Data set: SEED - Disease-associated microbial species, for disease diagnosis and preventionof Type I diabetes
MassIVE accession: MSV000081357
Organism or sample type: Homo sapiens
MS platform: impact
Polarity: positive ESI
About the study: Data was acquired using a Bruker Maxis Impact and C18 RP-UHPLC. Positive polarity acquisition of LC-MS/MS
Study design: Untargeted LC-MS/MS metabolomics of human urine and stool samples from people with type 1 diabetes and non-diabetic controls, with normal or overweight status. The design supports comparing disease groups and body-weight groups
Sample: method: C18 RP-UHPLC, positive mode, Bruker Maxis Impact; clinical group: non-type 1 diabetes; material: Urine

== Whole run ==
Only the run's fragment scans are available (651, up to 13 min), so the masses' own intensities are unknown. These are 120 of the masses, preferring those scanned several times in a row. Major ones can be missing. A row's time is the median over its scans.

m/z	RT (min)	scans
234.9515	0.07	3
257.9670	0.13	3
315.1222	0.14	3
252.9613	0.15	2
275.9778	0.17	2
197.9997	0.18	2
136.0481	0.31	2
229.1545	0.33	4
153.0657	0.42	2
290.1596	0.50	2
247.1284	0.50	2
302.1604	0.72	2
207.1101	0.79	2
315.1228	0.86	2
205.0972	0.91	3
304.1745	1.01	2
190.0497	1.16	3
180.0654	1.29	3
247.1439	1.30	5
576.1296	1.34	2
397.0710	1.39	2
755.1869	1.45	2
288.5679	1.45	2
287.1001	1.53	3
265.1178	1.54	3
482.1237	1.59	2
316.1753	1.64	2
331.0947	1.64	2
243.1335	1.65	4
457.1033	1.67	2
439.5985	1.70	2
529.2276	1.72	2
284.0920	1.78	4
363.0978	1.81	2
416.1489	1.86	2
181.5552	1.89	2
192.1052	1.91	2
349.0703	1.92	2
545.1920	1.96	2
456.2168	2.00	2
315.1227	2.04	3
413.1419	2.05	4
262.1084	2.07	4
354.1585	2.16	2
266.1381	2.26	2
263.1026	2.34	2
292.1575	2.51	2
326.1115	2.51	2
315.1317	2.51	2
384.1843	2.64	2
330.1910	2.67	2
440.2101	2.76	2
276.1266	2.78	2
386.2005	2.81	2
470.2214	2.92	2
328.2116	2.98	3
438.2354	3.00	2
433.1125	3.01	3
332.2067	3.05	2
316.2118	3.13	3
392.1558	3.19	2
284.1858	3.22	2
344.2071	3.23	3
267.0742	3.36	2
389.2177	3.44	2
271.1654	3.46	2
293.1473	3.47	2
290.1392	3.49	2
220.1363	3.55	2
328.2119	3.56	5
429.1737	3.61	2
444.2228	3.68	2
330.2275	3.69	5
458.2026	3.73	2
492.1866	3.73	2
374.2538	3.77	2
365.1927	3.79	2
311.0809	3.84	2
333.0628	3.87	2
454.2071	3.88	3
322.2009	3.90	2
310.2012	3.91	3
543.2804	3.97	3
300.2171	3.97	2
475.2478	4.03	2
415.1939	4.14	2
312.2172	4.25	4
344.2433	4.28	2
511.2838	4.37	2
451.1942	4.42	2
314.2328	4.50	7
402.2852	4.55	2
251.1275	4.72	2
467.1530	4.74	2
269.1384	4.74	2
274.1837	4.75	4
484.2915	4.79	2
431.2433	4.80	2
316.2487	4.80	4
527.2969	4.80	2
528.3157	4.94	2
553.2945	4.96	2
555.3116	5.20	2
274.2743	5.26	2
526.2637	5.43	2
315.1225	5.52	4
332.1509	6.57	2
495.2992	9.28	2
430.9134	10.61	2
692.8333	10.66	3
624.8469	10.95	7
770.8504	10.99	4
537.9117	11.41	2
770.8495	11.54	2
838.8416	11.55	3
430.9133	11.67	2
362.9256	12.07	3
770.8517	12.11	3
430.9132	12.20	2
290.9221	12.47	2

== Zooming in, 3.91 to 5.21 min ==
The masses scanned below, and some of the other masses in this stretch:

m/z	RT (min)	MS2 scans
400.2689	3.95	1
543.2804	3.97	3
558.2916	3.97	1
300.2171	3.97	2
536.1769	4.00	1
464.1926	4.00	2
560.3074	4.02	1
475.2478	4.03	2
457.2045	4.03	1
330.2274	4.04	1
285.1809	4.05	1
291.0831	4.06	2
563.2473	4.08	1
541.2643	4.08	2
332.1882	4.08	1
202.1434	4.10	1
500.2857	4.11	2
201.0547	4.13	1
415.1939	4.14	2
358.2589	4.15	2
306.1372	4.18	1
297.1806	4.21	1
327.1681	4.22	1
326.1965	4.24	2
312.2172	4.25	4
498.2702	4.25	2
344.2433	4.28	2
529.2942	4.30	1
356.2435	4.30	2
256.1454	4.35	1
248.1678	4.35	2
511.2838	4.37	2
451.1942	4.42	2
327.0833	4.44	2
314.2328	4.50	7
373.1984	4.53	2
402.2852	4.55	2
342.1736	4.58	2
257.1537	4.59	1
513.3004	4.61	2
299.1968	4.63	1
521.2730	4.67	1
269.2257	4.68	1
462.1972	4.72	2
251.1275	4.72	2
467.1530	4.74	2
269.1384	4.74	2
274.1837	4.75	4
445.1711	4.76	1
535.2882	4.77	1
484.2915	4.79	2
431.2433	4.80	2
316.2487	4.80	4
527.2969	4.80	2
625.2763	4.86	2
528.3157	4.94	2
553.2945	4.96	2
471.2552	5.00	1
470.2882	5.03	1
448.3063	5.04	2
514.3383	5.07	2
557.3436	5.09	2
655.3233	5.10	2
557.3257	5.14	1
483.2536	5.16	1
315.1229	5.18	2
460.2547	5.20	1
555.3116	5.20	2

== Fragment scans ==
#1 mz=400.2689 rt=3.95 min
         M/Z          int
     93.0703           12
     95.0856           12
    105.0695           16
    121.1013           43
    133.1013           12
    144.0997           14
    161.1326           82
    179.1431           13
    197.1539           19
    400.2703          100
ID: Composition C21H38NO6+; not identified further.
Peak formulas, by exact mass:
- 400.2703 C21H38NO6+ precursor
- 197.1539 C12H21O2+
- 179.1431 C12H19O+
- 161.1326 C12H17+
- 133.1013 C10H13+
- 121.1013 C9H13+
- 105.0695 C8H9+
- 95.0856 C7H11+
- 93.0703 C7H9+

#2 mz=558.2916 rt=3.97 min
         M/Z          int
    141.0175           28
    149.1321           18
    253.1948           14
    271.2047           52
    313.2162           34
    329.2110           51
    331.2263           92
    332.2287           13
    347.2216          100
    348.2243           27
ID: Ion C27H44NO11+, likely [M+NH4]+ of C27H40O11; structure open.
Candidates for C27H40O11 [M+NH4]+, with the chance of each:
- CC12CCC(OC3OC(C(=O)O)C(O)C(O)C3O)CC1CCC1C2C(=O)CC2(C)C1CCC2(O)C(=O)CO 0.19
- CC12CCC(O)CC1CCC1C2C(=O)CC2(C)C1CCC2(O)C(=O)COC1OC(C(=O)O)C(O)C(O)C1O 0.19
- Tetrahydroaldosterone-3-glucuronide, CC12CCC(OC3OC(C(=O)O)C(O)C(O)C3O)CC1CCC1C2C2CC3(C(O)O2)C(C(=O)CO)CCC13 0.03
- none of these 0.59
Peak formulas, by exact mass:
- 347.2216 C21H31O4+
- 331.2263 C21H31O3+
- 329.2110 C21H29O3+
- 313.2162 C21H29O2+
- 271.2047 C19H27O+
- 253.1948 C19H25+
- 149.1321 C11H17+
- 141.0175 C6H5O4+

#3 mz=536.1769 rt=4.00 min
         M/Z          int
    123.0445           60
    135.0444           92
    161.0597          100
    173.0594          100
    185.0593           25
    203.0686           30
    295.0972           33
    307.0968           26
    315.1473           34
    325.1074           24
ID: Composition C25H30NO12+; not identified further. Class: Lignan glycosides.
Peak formulas, by exact mass:
- 325.1074 C19H17O5+
- 315.1473 C18H21NO4+•
- 307.0968 C19H15O4+
- 295.0972 C18H15O4+
- 185.0593 C12H9O2+
- 173.0594 C11H9O2+
- 161.0597 C10H9O2+
- 135.0444 C8H7O2+
- 123.0445 C7H7O2+

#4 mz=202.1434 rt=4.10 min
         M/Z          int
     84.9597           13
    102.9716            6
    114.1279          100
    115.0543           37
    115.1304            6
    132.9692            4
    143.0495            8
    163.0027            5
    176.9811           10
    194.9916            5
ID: [M+H]+ of C10H19NO3, probably N-Acetylaminooctanoic acid, CCCCCCC(NC(C)=O)C(=O)O. Class: Carboxylic acids and derivatives.
Candidates for C10H19NO3 [M+H]+, with the chance of each:
- N-Acetylaminooctanoic acid, CCCCCCC(NC(C)=O)C(=O)O 0.74
- none of these 0.26
Peak formulas, by exact mass:
- 114.1279 C7H16N+ (loss of C3H4O3)

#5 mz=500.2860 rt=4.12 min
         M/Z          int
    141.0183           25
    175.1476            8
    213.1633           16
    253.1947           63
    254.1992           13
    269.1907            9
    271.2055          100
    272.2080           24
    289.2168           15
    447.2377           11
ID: [M+NH4]+ of C25H38O9; a weak lead is 11-beta-hydroxyandrosterone-3-glucuronide, CC12CC(O)C3C(CCC4CC(OC5OC(C(=O)O)C(O)C(O)C5O)CCC43C)C1CCC2=O or something close to it. Class: Steroids and steroid derivatives.
Candidates for C25H38O9 [M+NH4]+, with the chance of each:
- 11-beta-hydroxyandrosterone-3-glucuronide, CC12CC(O)C3C(CCC4CC(OC5OC(C(=O)O)C(O)C(O)C5O)CCC43C)C1CCC2=O 0.41
- CC12CCC3C(CCC4CC(OC5OC(C(=O)O)C(O)C(O)C5O)CC(O)C43C)C1CCC2=O 0.07
- none of these 0.52
Peak formulas, by exact mass:
- 447.2377 C25H35O7+ (loss of 2 H2O + NH3)
- 289.2168 C19H29O2+
- 271.2055 C19H27O+
- 269.1907 C19H25O+
- 253.1947 C19H25+
- 213.1633 C16H21+
- 175.1476 C13H19+
- 141.0183 C6H5O4+

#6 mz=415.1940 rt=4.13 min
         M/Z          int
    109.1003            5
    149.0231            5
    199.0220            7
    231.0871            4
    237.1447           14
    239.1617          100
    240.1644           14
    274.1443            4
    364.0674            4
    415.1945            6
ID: Best ion formula, uncertain: C20H31O9+. This scan alone may not settle the call. Some main peaks are unassigned, so the spectrum may be mixed.

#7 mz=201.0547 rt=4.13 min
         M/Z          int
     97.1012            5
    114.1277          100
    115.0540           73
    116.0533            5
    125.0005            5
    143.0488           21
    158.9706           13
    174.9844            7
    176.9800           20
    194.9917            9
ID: Composition C12H9O3+; not identified further. Some main peaks are unassigned, so the spectrum may be mixed.

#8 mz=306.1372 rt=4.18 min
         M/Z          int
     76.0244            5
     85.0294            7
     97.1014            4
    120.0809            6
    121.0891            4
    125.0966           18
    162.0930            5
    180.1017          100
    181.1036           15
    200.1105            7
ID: Ion C13H24NO5S+, likely [M+H]+ of C13H23NO5S; structure open. This scan alone may not settle the call.
Peak formulas, by exact mass:
- 200.1105 C10H18NOS+ (loss of C3H6O4)
- 180.1017 C10H14NO2+
- 125.0966 C8H13O+ (loss of C5H11NO4S)
- 120.0809 C8H10N+
- 85.0294 C4H5O2+

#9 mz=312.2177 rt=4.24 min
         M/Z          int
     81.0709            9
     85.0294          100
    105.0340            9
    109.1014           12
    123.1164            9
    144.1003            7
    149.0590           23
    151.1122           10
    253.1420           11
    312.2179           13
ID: Best ion formula, uncertain: C17H30NO4+. This scan alone may not settle the call.

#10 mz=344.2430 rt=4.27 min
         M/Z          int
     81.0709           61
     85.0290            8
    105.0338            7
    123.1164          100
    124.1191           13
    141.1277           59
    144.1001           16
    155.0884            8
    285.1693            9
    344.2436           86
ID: Composition C18H34NO5+; not identified further.
Peak formulas, by exact mass:
- 344.2436 C18H34NO5+ precursor
- 285.1693 C15H25O5+ (loss of C3H9N)
- 141.1277 C9H17O+
- 123.1164 C9H15+
- 105.0338 C7H5O+
- 85.0290 C4H5O2+

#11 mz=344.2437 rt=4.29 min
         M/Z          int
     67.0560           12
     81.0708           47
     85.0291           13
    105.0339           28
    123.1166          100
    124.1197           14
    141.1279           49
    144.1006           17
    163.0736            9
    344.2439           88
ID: Best ion formula, uncertain: C18H34NO5+. This scan alone may not settle the call.
Peak formulas, by exact mass:
- 344.2439 C18H34NO5+ precursor
- 141.1279 C9H17O+
- 123.1166 C9H15+
- 105.0339 C7H5O+
- 85.0291 C4H5O2+
- 81.0708 C6H9+

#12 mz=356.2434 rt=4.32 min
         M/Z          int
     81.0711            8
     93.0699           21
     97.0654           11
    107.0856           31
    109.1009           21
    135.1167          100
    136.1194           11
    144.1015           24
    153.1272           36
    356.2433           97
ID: Ion C19H34NO5+, likely [M+H]+ of C19H33NO5; structure open.
Peak formulas, by exact mass:
- 356.2433 C19H34NO5+ precursor
- 153.1272 C10H17O+
- 144.1015 C7H14NO2+
- 135.1167 C10H15+
- 109.1009 C8H13+
- 107.0856 C8H11+
- 97.0654 C6H9O+
- 93.0699 C7H9+

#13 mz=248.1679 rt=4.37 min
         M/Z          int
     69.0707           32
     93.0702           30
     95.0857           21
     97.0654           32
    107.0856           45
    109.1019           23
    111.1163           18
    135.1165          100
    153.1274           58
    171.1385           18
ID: Composition C12H26NO2S+; not identified further. This scan alone may not settle the call.
Peak formulas, by exact mass:
- 171.1385 C10H19O2+ (loss of C2H7NS)
- 153.1274 C10H17O+
- 135.1165 C10H15+
- 111.1163 C8H15+ (loss of C4H11NO2S)
- 109.1019 C8H13+
- 107.0856 C8H11+
- 97.0654 C6H9O+
- 95.0857 C7H11+
- 93.0702 C7H9+
- 69.0707 C5H9+ (loss of C7H17NO2S)

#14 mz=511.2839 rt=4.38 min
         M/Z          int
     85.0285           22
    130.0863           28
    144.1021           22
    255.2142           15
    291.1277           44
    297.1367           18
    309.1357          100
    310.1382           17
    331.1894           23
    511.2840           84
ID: Small ions: 144.1021 C7H14NO2+, 130.0863 C6H12NO2+, 85.0285 C4H5O2+. No confident formula. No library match.

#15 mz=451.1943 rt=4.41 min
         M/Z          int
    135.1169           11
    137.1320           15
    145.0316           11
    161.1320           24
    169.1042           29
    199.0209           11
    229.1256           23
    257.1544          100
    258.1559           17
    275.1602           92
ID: Composition C21H32NaO9+; not identified further. This scan alone may not settle the call.

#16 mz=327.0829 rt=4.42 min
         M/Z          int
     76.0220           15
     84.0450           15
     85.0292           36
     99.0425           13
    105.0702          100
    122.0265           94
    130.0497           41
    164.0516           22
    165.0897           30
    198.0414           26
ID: Tentatively CC(=O)NC(CSC(=S)NCCc1ccccc1)C(=O)O (C14H18N2O3S2, [M+H]+). Class: Carboxylic acids and derivatives.
Candidates for C14H18N2O3S2 [M+H]+, with the chance of each:
- CC(=O)NC(CSC(=S)NCCc1ccccc1)C(=O)O 0.70
- none of these 0.30
Peak formulas, by exact mass:
- 198.0414 C9H12NS2+ (loss of C5H7NO3)
- 130.0497 C5H8NO3+ (loss of C9H11NS2)
- 122.0265 C3H8NO2S+
- 105.0702 C8H9+
- 85.0292 C4H5O2+
- 84.0450 C4H6NO+
- 76.0220 C2H6NS+

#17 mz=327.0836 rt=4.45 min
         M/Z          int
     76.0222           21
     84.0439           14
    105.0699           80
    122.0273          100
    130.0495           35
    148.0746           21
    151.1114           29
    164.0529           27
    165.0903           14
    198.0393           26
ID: Tentatively CC(=O)NC(CSC(=S)NCCc1ccccc1)C(=O)O (C14H18N2O3S2, [M+H]+).
Candidates for C14H18N2O3S2 [M+H]+, with the chance of each:
- CC(=O)NC(CSC(=S)NCCc1ccccc1)C(=O)O 0.69
- none of these 0.31
Peak formulas, by exact mass:
- 165.0903 C10H13O2+ (loss of C4H6N2OS2)
- 164.0529 C9H10NS+ (loss of C5H9NO3S)
- 151.1114 C10H15O+ (loss of C4H4N2O2S2)
- 130.0495 C5H8NO3+ (loss of C9H11NS2)
- 122.0273 C3H8NO2S+
- 105.0699 C8H9+
- 84.0439 C4H6NO+
- 76.0222 C2H6NS+

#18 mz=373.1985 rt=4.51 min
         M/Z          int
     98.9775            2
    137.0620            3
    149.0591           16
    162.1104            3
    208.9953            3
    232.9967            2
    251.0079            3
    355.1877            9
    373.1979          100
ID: Ion C20H30NaO5+, likely [M+Na]+ of C20H30O5; structure open.
Peak formulas, by exact mass:
- 373.1979 C20H30NaO5+ precursor
- 355.1877 C20H28NaO4+ (loss of H2O)
- 149.0591 C9H9O2+

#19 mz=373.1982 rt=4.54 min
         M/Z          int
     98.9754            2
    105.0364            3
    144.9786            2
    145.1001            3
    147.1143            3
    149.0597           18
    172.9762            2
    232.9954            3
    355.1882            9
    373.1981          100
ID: Ion C20H30NaO5+, likely [M+Na]+ of C20H30O5; structure open.
Peak formulas, by exact mass:
- 373.1981 C20H30NaO5+ precursor
- 355.1882 C20H28NaO4+ (loss of H2O)
- 149.0597 C9H9O2+

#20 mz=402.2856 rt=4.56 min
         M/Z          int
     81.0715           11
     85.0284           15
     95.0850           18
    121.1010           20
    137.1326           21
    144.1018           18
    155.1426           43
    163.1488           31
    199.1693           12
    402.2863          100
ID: Ion C21H40NO6+, likely [M+H]+ of C21H39NO6; structure open.
Peak formulas, by exact mass:
- 402.2863 C21H40NO6+ precursor
- 199.1693 C12H23O2+
- 163.1488 C12H19+
- 155.1426 C10H19O+
- 144.1018 C7H14NO2+
- 137.1326 C10H17+
- 121.1010 C9H13+
- 95.0850 C7H11+
- 85.0284 C4H5O2+

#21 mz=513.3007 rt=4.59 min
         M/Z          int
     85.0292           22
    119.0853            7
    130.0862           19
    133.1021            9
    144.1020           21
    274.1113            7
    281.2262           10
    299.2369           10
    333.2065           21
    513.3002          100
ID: Best ion formula, uncertain: C26H45N2O6S+.
Candidates for C26H44N2O6S [M+H]+, with the chance of each:
- CCCCCCCC=CC=CC=CC(CC(=O)OC(CC(=O)[O-])C[N+](C)(C)C)SCC(N)C(=O)O (in silico) 0.15
- none of these 0.85
Peak formulas, by exact mass:
- 513.3002 C26H45N2O6S+ precursor
- 333.2065 C20H29O4+ (loss of C6H16N2O2S)
- 299.2369 C21H31O+
- 281.2262 C21H29+
- 274.1113 C12H20NO4S+
- 144.1020 C7H14NO2+
- 133.1021 C10H13+
- 130.0862 C6H12NO2+
- 119.0853 C9H11+
- 85.0292 C4H5O2+

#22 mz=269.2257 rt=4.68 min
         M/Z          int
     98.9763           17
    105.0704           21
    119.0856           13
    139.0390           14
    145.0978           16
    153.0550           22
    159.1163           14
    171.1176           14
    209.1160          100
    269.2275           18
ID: Best ion formula, uncertain: C20H29+. Some main peaks are unassigned, so the spectrum may be mixed.

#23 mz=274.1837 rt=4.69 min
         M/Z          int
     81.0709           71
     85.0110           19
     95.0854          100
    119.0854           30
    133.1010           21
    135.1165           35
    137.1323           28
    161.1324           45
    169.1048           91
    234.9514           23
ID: Best ion formula, uncertain: C14H28NO2S+.
Peak formulas, by exact mass:
- 169.1048 C10H17S+ (loss of C4H11NO2)
- 161.1324 C12H17+
- 137.1323 C10H17+ (loss of C4H11NO2S)
- 135.1165 C10H15+
- 133.1010 C10H13+
- 119.0854 C9H11+
- 95.0854 C7H11+ (loss of C7H17NO2S)
- 85.0110 C4H5S+ (loss of C10H23NO2)
- 81.0709 C6H9+ (loss of C8H19NO2S)

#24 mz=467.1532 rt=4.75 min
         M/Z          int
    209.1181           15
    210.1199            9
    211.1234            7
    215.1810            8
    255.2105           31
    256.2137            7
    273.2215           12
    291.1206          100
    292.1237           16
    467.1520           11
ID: Ion C20H28NaO11+, likely [M+Na]+ of C20H28O11; structure open.
Candidates for C20H28O11 [M+Na]+, with the chance of each:
- CC12CCC(C(=O)OC3OC(C(=O)O)C(O)C(O)C3O)C(CCC(=O)O)C1CCC2=O 0.15
- none of these 0.85
Peak formulas, by exact mass:
- 467.1520 C20H28NaO11+ precursor
- 291.1206 C14H20NaO5+ (loss of C6H8O6)
- 209.1181 C12H17O3+

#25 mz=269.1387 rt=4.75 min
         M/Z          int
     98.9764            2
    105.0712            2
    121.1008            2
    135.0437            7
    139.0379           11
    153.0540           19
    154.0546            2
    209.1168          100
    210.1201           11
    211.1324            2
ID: Tentatively CCCCCc1oc(CCC(=O)O)c(C(=O)O)c1C (C14H20O5, [M+H]+).
Candidates for C14H20O5 [M+H]+, with the chance of each:
- CCCCCc1oc(CCC(=O)O)c(C(=O)O)c1C 0.61
- none of these 0.39
Peak formulas, by exact mass:
- 209.1168 C12H17O3+ (loss of C2H4O2)
- 153.0540 C8H9O3+ (loss of C6H12O2)
- 135.0437 C8H7O2+ (loss of C6H14O3)

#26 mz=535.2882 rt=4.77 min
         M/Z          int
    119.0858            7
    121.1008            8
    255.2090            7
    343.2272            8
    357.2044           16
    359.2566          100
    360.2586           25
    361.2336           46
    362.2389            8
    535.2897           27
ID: Ion C27H44NaO9+, likely [M+Na]+ of C27H44O9; structure open.
Candidates for C27H44O9 [M+Na]+, with the chance of each:
- Pregnanetriol 3a-O-b-glucuronide, CC(O)C1(O)CCC2C3CCC4CC(OC5OC(C(=O)O)C(O)C(O)C5O)CCC4(C)C3CCC21C 0.09
- CC(O)C1CCC2C3CC(O)C4CC(OC5OC(C(=O)O)C(O)C(O)C5O)CCC4(C)C3CCC12C 0.09
- CC(OC1OC(C(=O)O)C(O)C(O)C1O)C1CCC2C3CC(O)C4CC(O)CCC4(C)C3CCC12C 0.05
- none of these 0.77
Peak formulas, by exact mass:
- 535.2897 C27H44NaO9+ precursor
- 361.2336 C20H34NaO4+ (loss of C7H10O5)
- 359.2566 C21H36NaO3+ (loss of C6H8O6)
- 357.2044 C20H30NaO4+ (loss of C7H14O5)
- 343.2272 C22H31O3+
- 121.1008 C9H13+
- 119.0858 C9H11+

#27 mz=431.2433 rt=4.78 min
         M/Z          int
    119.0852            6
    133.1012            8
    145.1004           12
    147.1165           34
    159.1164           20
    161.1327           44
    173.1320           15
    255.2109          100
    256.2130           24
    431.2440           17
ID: [M+H-2H2O]+ of C25H38O8; probably Androsterone glucuronide, CC12CCC3C(CCC4CC(OC5OC(C(=O)O)C(O)C(O)C5O)CCC43C)C1CCC2=O or a near isomer.
Peak formulas, by exact mass:
- 431.2440 C25H35O6+ precursor
- 255.2109 C19H27+ (loss of C6H8O6)
- 173.1320 C13H17+
- 161.1327 C12H17+
- 159.1164 C12H15+
- 147.1165 C11H15+
- 145.1004 C11H13+
- 133.1012 C10H13+
- 119.0852 C9H11+

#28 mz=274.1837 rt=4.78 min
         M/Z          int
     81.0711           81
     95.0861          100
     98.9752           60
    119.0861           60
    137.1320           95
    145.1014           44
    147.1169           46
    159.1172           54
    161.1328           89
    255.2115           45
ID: Best ion formula, uncertain: C14H28NO2S+.
Peak formulas, by exact mass:
- 161.1328 C12H17+
- 159.1172 C12H15+
- 147.1169 C11H15+
- 145.1014 C11H13+
- 137.1320 C10H17+ (loss of C4H11NO2S)
- 119.0861 C9H11+
- 95.0861 C7H11+ (loss of C7H17NO2S)

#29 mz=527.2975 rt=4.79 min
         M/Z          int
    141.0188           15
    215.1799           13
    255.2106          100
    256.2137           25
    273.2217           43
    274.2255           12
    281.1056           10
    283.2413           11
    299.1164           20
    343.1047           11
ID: Small ions: 141.0188 C6H5O4+. No confident formula. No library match.

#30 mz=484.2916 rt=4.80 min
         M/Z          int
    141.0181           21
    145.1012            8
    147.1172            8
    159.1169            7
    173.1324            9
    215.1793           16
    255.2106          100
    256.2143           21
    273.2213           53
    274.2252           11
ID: Appears at about the same time as scan 27, and the two masses fit one molecule, C25H38O8, as [M+H-2H2O]+ there and [M+NH4]+ here. [M+NH4]+ of C25H38O8; probably Androsterone glucuronide, CC12CCC3C(CCC4CC(OC5OC(C(=O)O)C(O)C(O)C5O)CCC43C)C1CCC2=O or a near isomer.
Peak formulas, by exact mass:
- 273.2213 C19H29O+
- 255.2106 C19H27+
- 215.1793 C16H23+
- 173.1324 C13H17+
- 159.1169 C12H15+
- 147.1172 C11H15+
- 145.1012 C11H13+
- 141.0181 C6H5O4+

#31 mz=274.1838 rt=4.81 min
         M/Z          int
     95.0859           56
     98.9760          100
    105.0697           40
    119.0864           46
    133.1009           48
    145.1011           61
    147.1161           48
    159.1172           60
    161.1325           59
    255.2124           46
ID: Best ion formula, uncertain: C14H28NO2S+. This scan alone may not settle the call.
Peak formulas, by exact mass:
- 161.1325 C12H17+
- 159.1172 C12H15+
- 147.1161 C11H15+
- 145.1011 C11H13+
- 133.1009 C10H13+
- 119.0864 C9H11+
- 105.0697 C8H9+
- 95.0859 C7H11+ (loss of C7H17NO2S)

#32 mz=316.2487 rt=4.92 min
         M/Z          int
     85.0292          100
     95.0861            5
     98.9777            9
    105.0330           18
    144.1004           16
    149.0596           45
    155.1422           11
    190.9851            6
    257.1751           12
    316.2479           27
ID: Composition C17H34NO4+; not identified further. Class: Fatty Acyls. This scan alone may not settle the call.
Peak formulas, by exact mass:
- 316.2479 C17H34NO4+ precursor
- 257.1751 C14H25O4+ (loss of C3H9N)
- 155.1422 C10H19O+ (loss of C7H15NO3)
- 149.0596 C9H9O2+
- 105.0330 C7H5O+
- 95.0861 C7H11+
- 85.0292 C4H5O2+

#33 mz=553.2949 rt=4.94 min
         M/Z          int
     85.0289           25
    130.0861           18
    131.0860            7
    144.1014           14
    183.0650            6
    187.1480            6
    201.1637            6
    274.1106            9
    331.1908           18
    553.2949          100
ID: Small ions: 131.0860 C10H11+, 130.0861 C6H12NO2+, 85.0289 C4H5O2+. Ranked ion formulas (unconfirmed): C28H45N2O7S+ 0.14. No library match.

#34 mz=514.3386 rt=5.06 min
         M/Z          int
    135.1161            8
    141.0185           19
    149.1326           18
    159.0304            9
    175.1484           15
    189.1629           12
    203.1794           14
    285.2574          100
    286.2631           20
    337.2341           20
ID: [M+NH4]+ of C27H44O8; a weak lead is Pregnanediol glucuronide, CC(O)C1CCC2C3CCC4CC(OC5OC(C(=O)O)C(O)C(O)C5O)CCC4(C)C3CCC12C or something close to it. Class: Steroids and steroid derivatives.
Peak formulas, by exact mass:
- 285.2574 C21H33+
- 203.1794 C15H23+
- 189.1629 C14H21+
- 175.1484 C13H19+
- 149.1326 C11H17+
- 141.0185 C6H5O4+
- 135.1161 C10H15+

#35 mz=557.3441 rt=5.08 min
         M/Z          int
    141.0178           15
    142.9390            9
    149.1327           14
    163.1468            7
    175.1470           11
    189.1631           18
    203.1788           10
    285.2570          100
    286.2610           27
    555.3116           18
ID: Ion C28H49N2O9+, likely [M+NH4]+ of C28H45NO9; structure open. Class: Steroids and steroid derivatives.
Candidates for C28H45NO9 [M+NH4]+, with the chance of each:
- CC(OC1OC(C(=O)O)C(O)C(O)C1O)C1CCC2C3CCC4CC(OC(N)=O)CCC4(C)C3CCC12C (in silico) 0.07
- CC(OC(N)=O)C1CCC2C3CCC4CC(OC5OC(C(=O)O)C(O)C(O)C5O)CCC4(C)C3CCC12C (in silico) 0.03
- none of these 0.90
Peak formulas, by exact mass:
- 285.2570 C21H33+
- 203.1788 C15H23+
- 189.1631 C14H21+
- 149.1327 C11H17+
- 141.0178 C6H5O4+

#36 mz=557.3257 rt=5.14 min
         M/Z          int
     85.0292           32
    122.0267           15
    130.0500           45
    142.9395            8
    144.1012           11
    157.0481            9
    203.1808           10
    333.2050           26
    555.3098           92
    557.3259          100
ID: Best ion formula, uncertain: C28H49N2O7S+.
Peak formulas, by exact mass:
- 557.3259 C28H49N2O7S+ precursor
- 333.2050 C20H29O4+
- 144.1012 C7H14NO2+
- 130.0500 C5H8NO3+
- 122.0267 C3H8NO2S+
- 85.0292 C4H5O2+

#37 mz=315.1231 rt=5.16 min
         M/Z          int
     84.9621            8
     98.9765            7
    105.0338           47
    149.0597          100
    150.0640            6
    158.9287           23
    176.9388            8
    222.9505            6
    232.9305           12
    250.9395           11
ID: [M+H]+ of C18H18O5, probably Diethylene glycol dibenzoate, O=C(OCCOCCOC(=O)c1ccccc1)c1ccccc1. This scan alone may not settle the call.
Candidates for C18H18O5 [M+H]+, with the chance of each:
- Diethylene glycol dibenzoate, O=C(OCCOCCOC(=O)c1ccccc1)c1ccccc1 0.83
- none of these 0.17
Peak formulas, by exact mass:
- 149.0597 C9H9O2+ (loss of C9H10O3)
- 105.0338 C7H5O+ benzoyl

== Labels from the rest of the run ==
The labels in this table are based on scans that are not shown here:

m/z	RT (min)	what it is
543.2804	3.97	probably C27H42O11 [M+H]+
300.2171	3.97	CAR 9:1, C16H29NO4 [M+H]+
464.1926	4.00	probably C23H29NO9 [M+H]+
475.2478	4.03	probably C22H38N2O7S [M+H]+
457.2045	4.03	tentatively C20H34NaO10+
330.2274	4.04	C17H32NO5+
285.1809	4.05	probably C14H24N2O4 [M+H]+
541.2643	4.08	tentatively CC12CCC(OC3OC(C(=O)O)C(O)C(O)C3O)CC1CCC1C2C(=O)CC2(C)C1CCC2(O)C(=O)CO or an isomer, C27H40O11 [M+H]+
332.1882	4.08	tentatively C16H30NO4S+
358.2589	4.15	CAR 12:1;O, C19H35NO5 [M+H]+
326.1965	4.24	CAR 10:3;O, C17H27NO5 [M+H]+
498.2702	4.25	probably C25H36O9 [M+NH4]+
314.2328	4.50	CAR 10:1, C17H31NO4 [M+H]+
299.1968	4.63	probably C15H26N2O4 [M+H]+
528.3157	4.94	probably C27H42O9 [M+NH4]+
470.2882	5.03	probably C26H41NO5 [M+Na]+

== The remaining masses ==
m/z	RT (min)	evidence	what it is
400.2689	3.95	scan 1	C21H38NO6+
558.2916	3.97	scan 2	probably C27H40O11 [M+NH4]+
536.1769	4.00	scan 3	C25H30NO12+
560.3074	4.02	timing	probably [M+NH4]+ of the molecule that gives 543.2804 (C27H42O11)
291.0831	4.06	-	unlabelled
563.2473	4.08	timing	probably [M+Na]+ of the molecule that gives 541.2643 (C27H40O11)
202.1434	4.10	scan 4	likely N-Acetylaminooctanoic acid, C10H19NO3 [M+H]+
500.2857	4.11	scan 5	tentatively 11-beta-hydroxyandrosterone-3-glucuronide or an isomer, C25H38O9 [M+NH4]+
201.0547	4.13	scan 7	probably C12H9O3+ (the spectrum may be mixed)
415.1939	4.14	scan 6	tentatively C20H31O9+ (the spectrum may be mixed)
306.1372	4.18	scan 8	probably C13H23NO5S [M+H]+
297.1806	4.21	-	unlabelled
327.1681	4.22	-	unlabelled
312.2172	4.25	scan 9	tentatively C17H30NO4+
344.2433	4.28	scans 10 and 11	C18H34NO5+
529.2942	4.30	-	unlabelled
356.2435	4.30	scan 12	probably C19H33NO5 [M+H]+
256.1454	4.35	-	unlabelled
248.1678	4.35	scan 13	probably C12H26NO2S+
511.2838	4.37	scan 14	unlabelled
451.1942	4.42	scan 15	probably C21H32NaO9+
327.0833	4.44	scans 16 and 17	tentatively CC(=O)NC(CSC(=S)NCCc1ccccc1)C(=O)O, C14H18N2O3S2 [M+H]+
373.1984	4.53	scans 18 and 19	probably C20H30O5 [M+Na]+
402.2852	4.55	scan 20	probably C21H39NO6 [M+H]+
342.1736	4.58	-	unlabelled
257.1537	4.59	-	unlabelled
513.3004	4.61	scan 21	tentatively C26H45N2O6S+
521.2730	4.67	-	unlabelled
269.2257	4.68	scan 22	tentatively C20H29+ (the spectrum may be mixed)
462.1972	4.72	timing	probably [M+NH4]+ of the molecule that gives 467.1530 (C20H28O11)
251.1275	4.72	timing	probably [M+H-H2O]+ of the molecule that gives 269.1384 (tentatively CCCCCc1oc(CCC(=O)O)c(C(=O)O)c1C)
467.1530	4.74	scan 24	probably C20H28O11 [M+Na]+
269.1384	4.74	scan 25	tentatively CCCCCc1oc(CCC(=O)O)c(C(=O)O)c1C, C14H20O5 [M+H]+
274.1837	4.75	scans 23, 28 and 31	tentatively C14H28NO2S+
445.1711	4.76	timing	probably [M+H]+ of the molecule that gives 467.1530 (C20H28O11)
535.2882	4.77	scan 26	probably C27H44O9 [M+Na]+
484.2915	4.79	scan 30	likely Androsterone glucuronide or an isomer, C25H38O8 [M+NH4]+
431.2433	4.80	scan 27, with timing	probably [M+H-2H2O]+ of the molecule that gives 484.2915 (likely Androsterone glucuronide or an isomer)
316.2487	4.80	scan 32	probably C17H34NO4+
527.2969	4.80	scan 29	unlabelled
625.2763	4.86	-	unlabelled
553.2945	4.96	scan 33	unlabelled
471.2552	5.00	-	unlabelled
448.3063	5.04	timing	probably [M+H]+ of the molecule that gives 470.2882 (C26H41NO5)
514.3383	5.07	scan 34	tentatively Pregnanediol glucuronide or an isomer, C27H44O8 [M+NH4]+
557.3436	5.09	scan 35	probably C28H45NO9 [M+NH4]+
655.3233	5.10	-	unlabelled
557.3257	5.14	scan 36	tentatively C28H49N2O7S+
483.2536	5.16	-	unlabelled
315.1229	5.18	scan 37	likely Diethylene glycol dibenzoate, C18H18O5 [M+H]+, usually a lab contaminant
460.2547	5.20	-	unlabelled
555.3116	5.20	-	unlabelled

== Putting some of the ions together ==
- At 3.97 min, 2 masses probably come from one molecule, C27H42O11: 543.2804 [M+H]+ and 560.3074 [M+NH4]+.
- At 4.08 min, 2 masses probably come from one molecule, tentatively CC12CCC(OC3OC(C(=O)O)C(O)C(O)C3O)CC1CCC1C2C(=O)CC2(C)C1CCC2(O)C(=O)CO or an isomer (C27H40O11): 541.2643 [M+H]+ and 563.2473 [M+Na]+.
- At 4.74 min, 3 masses probably come from one molecule, C20H28O11: 467.1530 [M+Na]+, 445.1711 [M+H]+ and 462.1972 [M+NH4]+.
- At 4.74 min, 2 masses probably come from one molecule, tentatively CCCCCc1oc(CCC(=O)O)c(C(=O)O)c1C (C14H20O5): 269.1384 [M+H]+ and 251.1275 [M+H-H2O]+.
- At 4.79 min, 2 masses probably come from one molecule, likely Androsterone glucuronide or an isomer (C25H38O8): 484.2915 [M+NH4]+ and 431.2433 [M+H-2H2O]+.
- At 5.03 min, 2 masses probably come from one molecule, C26H41NO5: 470.2882 [M+Na]+ and 448.3063 [M+H]+.